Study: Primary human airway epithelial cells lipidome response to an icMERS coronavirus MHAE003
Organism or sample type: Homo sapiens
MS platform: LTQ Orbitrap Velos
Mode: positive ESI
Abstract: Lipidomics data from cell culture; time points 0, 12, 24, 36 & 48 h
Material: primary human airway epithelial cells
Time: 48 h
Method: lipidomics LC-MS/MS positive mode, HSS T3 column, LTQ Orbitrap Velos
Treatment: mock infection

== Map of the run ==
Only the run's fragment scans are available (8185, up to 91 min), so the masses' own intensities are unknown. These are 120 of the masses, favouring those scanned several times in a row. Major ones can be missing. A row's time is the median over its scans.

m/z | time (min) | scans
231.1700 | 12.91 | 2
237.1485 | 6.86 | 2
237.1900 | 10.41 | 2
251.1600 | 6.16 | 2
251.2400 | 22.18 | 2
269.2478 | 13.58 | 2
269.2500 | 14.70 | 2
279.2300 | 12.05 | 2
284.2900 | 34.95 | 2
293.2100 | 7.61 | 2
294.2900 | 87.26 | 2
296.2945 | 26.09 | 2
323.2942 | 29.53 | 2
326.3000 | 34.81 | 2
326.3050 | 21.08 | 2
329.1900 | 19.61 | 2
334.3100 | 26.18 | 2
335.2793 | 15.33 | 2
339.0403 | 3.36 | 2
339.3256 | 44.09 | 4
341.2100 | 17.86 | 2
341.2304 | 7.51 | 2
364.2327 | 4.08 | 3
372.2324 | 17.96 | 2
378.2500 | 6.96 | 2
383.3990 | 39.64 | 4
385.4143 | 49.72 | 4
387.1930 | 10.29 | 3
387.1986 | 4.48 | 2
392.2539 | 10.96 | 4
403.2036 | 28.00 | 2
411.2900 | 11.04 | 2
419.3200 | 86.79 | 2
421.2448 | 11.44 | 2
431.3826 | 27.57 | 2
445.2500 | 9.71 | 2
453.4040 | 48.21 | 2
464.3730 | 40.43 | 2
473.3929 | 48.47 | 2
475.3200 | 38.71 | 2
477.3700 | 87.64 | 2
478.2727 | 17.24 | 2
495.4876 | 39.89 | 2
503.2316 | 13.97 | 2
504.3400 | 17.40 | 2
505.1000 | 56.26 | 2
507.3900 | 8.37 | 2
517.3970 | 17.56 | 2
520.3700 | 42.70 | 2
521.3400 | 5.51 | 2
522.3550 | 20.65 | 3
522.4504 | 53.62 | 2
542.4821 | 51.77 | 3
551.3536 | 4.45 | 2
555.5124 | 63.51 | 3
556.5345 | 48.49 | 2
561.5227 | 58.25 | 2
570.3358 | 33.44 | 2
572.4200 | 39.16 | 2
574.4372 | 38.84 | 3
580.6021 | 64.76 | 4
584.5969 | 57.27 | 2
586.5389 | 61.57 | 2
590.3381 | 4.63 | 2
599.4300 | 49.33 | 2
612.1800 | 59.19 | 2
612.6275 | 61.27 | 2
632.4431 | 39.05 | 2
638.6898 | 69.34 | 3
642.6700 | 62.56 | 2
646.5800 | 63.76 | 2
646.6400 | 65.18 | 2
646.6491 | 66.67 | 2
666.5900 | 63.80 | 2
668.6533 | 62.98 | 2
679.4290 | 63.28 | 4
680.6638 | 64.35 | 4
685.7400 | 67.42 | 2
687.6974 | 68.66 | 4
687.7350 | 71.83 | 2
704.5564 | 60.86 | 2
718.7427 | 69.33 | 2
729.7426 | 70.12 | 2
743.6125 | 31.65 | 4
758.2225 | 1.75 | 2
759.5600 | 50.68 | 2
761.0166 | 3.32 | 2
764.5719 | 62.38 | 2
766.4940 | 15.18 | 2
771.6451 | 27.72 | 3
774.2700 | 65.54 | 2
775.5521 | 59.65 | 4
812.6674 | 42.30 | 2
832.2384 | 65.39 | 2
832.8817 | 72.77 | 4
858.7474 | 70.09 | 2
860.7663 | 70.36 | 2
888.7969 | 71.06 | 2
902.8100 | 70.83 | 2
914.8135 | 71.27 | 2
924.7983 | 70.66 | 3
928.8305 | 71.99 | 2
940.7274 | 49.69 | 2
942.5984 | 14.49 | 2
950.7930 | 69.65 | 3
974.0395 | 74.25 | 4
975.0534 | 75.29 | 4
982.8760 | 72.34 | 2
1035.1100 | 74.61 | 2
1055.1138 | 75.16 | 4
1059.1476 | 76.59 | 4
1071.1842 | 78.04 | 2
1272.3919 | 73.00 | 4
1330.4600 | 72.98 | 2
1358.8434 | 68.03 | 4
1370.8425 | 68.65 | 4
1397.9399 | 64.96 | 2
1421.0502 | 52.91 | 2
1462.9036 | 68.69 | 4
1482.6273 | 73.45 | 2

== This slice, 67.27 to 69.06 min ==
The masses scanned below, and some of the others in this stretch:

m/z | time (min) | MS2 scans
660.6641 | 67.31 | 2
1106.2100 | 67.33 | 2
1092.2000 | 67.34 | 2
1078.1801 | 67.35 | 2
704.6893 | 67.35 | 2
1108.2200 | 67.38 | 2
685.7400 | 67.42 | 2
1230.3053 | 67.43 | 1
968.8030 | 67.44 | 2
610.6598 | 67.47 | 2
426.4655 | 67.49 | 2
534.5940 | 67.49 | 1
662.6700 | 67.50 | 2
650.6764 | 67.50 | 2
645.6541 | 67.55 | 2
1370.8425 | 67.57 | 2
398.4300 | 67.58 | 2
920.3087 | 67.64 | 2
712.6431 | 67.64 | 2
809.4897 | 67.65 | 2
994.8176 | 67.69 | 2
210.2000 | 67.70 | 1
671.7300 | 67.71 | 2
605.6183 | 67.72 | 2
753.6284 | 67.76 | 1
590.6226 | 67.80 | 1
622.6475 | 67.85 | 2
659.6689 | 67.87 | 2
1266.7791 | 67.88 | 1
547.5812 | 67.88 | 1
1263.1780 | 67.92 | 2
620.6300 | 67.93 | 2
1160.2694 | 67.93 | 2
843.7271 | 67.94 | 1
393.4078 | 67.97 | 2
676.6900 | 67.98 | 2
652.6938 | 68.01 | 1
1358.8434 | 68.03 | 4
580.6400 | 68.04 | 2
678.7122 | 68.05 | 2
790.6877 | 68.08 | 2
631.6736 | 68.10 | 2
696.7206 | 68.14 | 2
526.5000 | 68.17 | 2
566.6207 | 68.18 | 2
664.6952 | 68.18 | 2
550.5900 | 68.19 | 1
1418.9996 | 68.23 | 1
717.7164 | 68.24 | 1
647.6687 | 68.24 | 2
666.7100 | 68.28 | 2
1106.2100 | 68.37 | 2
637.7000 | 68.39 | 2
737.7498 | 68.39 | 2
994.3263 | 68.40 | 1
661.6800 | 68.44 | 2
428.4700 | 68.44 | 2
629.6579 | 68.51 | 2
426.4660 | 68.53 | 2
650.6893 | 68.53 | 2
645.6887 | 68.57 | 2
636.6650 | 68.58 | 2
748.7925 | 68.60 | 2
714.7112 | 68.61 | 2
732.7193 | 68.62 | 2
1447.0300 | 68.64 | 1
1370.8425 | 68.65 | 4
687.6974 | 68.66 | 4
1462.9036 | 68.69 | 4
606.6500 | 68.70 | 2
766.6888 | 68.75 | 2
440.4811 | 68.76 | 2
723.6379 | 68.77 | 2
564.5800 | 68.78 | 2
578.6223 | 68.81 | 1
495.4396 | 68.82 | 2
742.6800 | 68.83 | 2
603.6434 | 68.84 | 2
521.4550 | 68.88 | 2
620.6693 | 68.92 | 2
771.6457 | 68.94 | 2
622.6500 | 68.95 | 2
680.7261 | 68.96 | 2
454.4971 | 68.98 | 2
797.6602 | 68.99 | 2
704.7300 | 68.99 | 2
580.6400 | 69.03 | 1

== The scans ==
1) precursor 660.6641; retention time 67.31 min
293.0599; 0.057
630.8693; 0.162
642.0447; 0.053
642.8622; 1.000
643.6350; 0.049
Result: Ion formula C44H86NO2+; adduct and structure open. A better scan would help confirm this. Some main peaks are unassigned, so the spectrum may be mixed.

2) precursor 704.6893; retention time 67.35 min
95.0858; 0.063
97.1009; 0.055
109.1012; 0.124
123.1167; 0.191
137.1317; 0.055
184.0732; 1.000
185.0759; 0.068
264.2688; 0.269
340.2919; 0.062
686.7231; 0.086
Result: Low-mass fragments fit 137.1317 C10H17+, 123.1167 C9H15+, 109.1012 C8H13+, 97.1009 C7H13+, 95.0858 C7H11+.

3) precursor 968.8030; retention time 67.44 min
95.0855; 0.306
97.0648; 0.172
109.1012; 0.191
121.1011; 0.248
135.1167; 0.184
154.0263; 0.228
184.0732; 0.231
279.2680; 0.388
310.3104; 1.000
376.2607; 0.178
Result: C57H111NO8P+; most likely C57H110NO8P as [M+H]+. No structure assigned. Confidence 0.76.
Chance of each structure for C57H110NO8P [M+H]+: 0.10 CCCCCCCCC=CCCCCCCCC(=O)OC(COC=CCCCCCCCCCCCCCC)COP(=O)(O)OCCNC(=O)CCCCCCCCCCCCCCCCC; 0.90 other
Annotated peaks: 376.2607 = C19H39NO4P+; 310.3104 = C20H40NO+; 279.2680 = C19H35O+; 184.0732 = C5H15NO4P+; 154.0263 = C3H9NO4P+; 135.1167 = C10H15+; 121.1011 = C9H13+; 109.1012 = C8H13+; 97.0648 = C6H9O+; 95.0855 = C7H11+

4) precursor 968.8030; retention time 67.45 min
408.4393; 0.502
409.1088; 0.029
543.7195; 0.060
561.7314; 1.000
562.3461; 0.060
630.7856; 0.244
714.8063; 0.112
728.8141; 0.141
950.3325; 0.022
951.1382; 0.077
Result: Tentative composition C57H111NO8P+. A better scan would help confirm this.

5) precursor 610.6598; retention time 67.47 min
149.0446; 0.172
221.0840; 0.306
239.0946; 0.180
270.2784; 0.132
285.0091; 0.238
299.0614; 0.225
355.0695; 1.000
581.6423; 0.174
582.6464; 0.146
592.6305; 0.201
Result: Likely siloxane background ion. Confidence 0.95.

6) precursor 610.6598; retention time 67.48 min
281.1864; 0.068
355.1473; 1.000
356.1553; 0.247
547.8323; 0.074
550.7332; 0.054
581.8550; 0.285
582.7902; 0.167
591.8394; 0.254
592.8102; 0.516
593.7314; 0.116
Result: Likely siloxane background ion. A better scan would help confirm this. Confidence 0.93.

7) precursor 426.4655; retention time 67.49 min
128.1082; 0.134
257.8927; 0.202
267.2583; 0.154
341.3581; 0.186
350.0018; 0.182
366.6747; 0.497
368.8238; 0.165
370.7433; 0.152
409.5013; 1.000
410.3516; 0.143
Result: Ion formula C28H60NO+; adduct and structure open. A better scan would help confirm this. Some main peaks are unassigned, so the spectrum may be mixed.

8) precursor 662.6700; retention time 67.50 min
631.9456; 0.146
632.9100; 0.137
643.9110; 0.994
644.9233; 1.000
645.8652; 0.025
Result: Tentative composition C44H86NO2+. The selected precursor is its M+2 isotope peak.

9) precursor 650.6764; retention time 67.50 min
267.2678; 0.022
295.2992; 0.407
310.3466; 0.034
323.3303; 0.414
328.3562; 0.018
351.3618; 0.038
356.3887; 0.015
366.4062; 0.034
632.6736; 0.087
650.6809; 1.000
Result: Tentative composition C43H88NO2+. Confidence 0.68.
Annotated peaks: 650.6809 = C43H88NO2+ precursor; 632.6736 = C43H86NO+ (H2O lost); 351.3618 = C24H47O+; 328.3562 = C21H46NO+; 323.3303 = C22H43O+; 310.3466 = C21H44N+; 295.2992 = C20H39O+; 267.2678 = C18H35O+

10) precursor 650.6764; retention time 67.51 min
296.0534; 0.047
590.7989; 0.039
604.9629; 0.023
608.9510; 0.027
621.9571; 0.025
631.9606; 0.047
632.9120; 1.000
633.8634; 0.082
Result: Likely inorganic or metal-containing ion. A better scan would help confirm this. Confidence 0.66.

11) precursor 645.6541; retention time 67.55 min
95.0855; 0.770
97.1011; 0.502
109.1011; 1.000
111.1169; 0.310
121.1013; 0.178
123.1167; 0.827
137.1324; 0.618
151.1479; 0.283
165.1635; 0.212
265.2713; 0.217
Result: Tentative composition C44H85O2+. Confidence 0.64.
Annotated peaks: 165.1635 = C12H21+; 151.1479 = C11H19+; 137.1324 = C10H17+; 123.1167 = C9H15+; 121.1013 = C9H13+; 111.1169 = C8H15+; 109.1011 = C8H13+; 97.1011 = C7H13+; 95.0855 = C7H11+

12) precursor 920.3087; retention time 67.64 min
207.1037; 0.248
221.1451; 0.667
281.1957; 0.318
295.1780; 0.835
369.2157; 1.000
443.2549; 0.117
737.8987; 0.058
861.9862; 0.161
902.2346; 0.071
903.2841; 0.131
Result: Likely siloxane background ion. A better scan would help confirm this. Confidence 0.93.

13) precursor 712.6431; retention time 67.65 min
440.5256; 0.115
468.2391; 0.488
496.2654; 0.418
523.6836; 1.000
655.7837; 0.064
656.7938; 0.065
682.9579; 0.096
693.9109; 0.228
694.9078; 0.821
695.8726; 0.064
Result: Ion formula C43H86NO6+; adduct and structure open. A better scan would help confirm this. Some main peaks are unassigned, so the spectrum may be mixed.

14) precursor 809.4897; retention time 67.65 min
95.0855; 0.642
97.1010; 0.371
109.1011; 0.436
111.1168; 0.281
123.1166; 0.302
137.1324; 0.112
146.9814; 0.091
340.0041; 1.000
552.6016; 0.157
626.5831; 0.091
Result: Low-mass fragments fit 137.1324 C10H17+, 123.1166 C9H15+, 111.1168 C8H15+, 109.1011 C8H13+, 97.1010 C7H13+, 95.0855 C7H11+.

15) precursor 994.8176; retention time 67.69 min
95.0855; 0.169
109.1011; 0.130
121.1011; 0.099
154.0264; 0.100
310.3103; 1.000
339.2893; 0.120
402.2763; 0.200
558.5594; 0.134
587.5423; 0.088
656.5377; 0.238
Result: C59H113NO8P+; most likely C59H112NO8P as [M+H]+. No structure assigned. Confidence 0.77.
Annotated peaks: 656.5377 = C38H75NO5P+; 587.5423 = C39H71O3+; 558.5594 = C38H72NO+; 339.2893 = C21H39O3+; 310.3103 = C20H40NO+; 154.0264 = C3H9NO4P+; 121.1011 = C9H13+; 109.1011 = C8H13+; 95.0855 = C7H11+

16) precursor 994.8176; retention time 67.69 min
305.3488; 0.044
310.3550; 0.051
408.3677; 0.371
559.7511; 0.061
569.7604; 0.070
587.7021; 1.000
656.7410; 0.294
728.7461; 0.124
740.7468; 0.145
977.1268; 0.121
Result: Tentative composition C59H113NO8P+. A better scan would help confirm this.

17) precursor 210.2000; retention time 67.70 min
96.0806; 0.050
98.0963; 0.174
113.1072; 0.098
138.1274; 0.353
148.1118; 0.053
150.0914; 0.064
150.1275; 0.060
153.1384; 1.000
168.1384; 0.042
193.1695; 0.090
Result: Not annotated.

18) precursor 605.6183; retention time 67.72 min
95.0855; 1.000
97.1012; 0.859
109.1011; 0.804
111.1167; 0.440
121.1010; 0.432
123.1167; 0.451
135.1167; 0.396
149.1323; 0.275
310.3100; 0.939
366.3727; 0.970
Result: Low-mass fragments fit 149.1323 C11H17+, 135.1167 C10H15+, 123.1167 C9H15+, 121.1010 C9H13+, 111.1167 C8H15+, 109.1011 C8H13+, 97.1012 C7H13+, 95.0855 C7H11+.

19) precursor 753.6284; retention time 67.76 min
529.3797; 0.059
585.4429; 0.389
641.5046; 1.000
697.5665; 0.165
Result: Neutral losses: C4H8 to 697.5665. Ranked ion formulas (unconfirmed): C49H86O3P+, score 0.17; C51H81N2O2+, score 0.10.

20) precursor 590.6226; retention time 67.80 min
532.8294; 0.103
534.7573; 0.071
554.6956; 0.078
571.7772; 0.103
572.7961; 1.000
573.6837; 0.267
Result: Tentative composition C40H80NO+.

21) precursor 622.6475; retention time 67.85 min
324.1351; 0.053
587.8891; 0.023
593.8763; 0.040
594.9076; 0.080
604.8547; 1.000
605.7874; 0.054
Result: Tentative composition C41H84NO2+. A better scan would help confirm this. Some main peaks are unassigned, so the spectrum may be mixed.

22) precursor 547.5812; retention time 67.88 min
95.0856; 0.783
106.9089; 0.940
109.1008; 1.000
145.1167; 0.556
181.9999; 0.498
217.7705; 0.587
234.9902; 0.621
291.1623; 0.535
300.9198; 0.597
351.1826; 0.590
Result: Tentative composition C38H75O+. A better scan would help confirm this.

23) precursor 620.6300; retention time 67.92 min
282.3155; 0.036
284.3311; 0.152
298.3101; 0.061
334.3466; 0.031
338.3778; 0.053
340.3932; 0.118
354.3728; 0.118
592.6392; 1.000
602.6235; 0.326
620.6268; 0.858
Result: Likely inorganic or metal-containing ion. A better scan would help confirm this. Confidence 0.78.

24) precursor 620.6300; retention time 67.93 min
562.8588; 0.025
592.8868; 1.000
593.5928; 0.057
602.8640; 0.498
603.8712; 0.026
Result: Likely inorganic or metal-containing ion. A better scan would help confirm this. Confidence 0.78.

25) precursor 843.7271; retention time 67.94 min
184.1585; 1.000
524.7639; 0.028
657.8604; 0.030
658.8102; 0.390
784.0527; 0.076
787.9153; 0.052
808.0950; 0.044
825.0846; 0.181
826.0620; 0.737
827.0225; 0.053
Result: Tentative composition C49H100N2O6P+. A better scan would help confirm this.

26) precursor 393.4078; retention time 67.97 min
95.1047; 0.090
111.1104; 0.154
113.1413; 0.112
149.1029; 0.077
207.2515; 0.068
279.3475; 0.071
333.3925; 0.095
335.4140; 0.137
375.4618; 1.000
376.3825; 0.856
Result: Ion formula C27H53O+; adduct and structure open. A better scan would help confirm this.

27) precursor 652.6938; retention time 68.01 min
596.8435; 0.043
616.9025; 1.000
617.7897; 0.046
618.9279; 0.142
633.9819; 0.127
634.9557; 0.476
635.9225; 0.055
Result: Likely inorganic or metal-containing ion. A better scan would help confirm this. Confidence 0.76.

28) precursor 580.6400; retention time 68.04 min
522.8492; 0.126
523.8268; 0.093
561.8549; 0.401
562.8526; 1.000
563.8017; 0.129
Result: Ion formula C39H82NO+; adduct and structure open. A better scan would help confirm this.

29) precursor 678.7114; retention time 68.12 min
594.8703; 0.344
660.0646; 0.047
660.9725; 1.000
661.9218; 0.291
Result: Likely inorganic or metal-containing ion. A better scan would help confirm this. Confidence 0.72.

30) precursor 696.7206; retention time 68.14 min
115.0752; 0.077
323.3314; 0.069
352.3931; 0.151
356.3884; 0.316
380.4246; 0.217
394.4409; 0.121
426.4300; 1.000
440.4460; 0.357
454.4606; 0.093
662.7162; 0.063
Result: Ranked ion formulas (unconfirmed): C45H94NO3+, score 0.74. If C45H94NO3+: peaks explained: 454.4606 C29H60NO2+, 440.4460 C28H58NO2+, 426.4300 C27H56NO2+, 394.4409 C27H56N+, 380.4246 C26H54N+, 356.3884 C23H50NO+, 352.3931 C24H50N+, 323.3314 C22H43O+, 115.0752 C6H11O2+.

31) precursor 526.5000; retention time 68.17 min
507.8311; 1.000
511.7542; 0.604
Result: Likely inorganic or metal-containing ion. A better scan would help confirm this. Confidence 0.76.

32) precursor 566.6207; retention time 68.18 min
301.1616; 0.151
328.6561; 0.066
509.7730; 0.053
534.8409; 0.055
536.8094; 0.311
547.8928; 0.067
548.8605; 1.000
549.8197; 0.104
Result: Likely inorganic or metal-containing ion. A better scan would help confirm this. Confidence 0.62.

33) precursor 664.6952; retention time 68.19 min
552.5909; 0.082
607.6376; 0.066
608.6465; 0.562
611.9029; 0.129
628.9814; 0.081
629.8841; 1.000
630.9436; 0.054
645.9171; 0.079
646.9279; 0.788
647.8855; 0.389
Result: Tentative composition C44H90NO2+. A better scan would help confirm this.

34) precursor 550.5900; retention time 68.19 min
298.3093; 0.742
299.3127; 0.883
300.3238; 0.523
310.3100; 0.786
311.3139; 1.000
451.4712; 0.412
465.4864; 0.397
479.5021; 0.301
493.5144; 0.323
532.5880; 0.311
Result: Tentative composition C37H76NO+. A better scan would help confirm this.

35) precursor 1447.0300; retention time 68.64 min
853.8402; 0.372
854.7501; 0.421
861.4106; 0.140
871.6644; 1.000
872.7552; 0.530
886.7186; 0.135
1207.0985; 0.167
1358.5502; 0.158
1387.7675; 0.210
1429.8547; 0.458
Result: Tentative composition C79H150NO17P2+. This ion alone may not settle the call. Some main peaks are unassigned, so the spectrum may be mixed.

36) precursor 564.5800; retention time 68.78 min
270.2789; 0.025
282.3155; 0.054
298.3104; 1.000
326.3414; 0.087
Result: Ranked ion formulas (unconfirmed): C36H74N3O+, score 0.38.

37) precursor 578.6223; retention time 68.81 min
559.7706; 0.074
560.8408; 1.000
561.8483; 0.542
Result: Tentative composition C39H80NO+.

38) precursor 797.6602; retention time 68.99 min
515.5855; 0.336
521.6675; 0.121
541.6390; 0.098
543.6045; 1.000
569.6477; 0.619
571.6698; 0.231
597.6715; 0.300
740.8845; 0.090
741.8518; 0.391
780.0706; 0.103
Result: Tentative composition C49H90NaO6+. A better scan would help confirm this.

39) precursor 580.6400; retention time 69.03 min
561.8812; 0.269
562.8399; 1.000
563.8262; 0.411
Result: Likely inorganic or metal-containing ion. Confidence 0.80.

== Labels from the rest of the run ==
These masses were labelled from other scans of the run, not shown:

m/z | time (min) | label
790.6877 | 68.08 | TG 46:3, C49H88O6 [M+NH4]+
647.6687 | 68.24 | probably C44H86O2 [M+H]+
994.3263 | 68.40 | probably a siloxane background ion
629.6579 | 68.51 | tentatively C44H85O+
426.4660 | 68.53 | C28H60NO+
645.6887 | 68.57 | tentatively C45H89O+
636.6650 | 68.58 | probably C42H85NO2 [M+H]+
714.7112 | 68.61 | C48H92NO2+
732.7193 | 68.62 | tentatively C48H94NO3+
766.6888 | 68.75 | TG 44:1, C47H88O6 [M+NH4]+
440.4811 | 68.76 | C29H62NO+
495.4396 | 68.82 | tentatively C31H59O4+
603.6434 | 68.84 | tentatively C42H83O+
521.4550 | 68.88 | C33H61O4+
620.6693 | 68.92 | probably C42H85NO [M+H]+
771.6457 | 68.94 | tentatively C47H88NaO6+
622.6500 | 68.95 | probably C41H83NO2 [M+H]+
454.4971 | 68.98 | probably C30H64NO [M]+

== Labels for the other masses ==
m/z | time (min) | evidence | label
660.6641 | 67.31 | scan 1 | probably C44H86NO2+ (the spectrum may be mixed)
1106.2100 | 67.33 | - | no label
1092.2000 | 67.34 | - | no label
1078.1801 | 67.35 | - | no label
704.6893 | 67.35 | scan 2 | no label
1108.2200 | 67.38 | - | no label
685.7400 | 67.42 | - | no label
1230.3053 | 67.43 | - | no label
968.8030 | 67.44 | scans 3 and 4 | probably C57H110NO8P [M+H]+
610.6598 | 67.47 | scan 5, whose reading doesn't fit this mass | no label
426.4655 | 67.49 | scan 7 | probably C28H60NO+ (the spectrum may be mixed)
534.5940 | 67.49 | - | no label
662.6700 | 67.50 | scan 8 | perhaps an isotope peak of C44H86NO2+
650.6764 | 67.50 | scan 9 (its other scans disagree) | tentatively C43H88NO2+
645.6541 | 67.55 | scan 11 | tentatively C44H85O2+
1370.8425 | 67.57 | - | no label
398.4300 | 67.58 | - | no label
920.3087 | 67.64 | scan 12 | probably a siloxane background ion
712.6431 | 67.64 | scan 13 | probably C43H86NO6+ (the spectrum may be mixed)
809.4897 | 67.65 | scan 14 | no label
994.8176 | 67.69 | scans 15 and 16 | probably C59H112NO8P [M+H]+
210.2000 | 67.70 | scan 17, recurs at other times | no label (perhaps background, or a peak's tail)
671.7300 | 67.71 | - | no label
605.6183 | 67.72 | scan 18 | no label
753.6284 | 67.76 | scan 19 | no label
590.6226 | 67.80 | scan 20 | tentatively C40H80NO+
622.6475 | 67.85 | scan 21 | tentatively C41H84NO2+ (the spectrum may be mixed)
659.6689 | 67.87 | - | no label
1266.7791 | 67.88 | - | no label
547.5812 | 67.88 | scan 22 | tentatively C38H75O+
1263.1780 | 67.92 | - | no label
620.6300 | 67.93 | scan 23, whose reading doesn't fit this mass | no label
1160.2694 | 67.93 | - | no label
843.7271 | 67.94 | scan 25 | tentatively C49H100N2O6P+
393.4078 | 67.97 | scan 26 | probably C27H53O+
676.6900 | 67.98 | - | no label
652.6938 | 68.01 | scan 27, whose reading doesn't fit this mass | no label
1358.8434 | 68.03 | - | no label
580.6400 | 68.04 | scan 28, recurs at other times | probably C39H82NO+ (perhaps background, or a peak's tail)
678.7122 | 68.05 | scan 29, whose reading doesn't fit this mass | no label
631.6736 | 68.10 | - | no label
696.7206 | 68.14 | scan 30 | no label
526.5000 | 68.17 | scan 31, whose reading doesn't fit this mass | no label
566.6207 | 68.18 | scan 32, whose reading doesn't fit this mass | no label
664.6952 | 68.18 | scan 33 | tentatively C44H90NO2+
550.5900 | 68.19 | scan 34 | tentatively C37H76NO+
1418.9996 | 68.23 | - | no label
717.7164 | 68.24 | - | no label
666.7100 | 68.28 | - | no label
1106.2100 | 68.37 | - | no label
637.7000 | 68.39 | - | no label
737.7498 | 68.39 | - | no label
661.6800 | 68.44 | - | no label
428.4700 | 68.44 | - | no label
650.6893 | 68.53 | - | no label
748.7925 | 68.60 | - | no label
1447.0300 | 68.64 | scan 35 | tentatively C79H150NO17P2+ (the spectrum may be mixed)
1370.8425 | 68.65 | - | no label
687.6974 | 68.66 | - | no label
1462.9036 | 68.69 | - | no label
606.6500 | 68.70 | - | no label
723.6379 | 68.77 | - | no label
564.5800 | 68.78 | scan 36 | no label
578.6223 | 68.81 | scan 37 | tentatively C39H80NO+
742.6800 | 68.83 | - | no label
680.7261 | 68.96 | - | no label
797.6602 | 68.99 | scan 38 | tentatively C49H90NaO6+
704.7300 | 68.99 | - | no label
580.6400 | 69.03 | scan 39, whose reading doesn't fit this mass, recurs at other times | no label (perhaps background, or a peak's tail)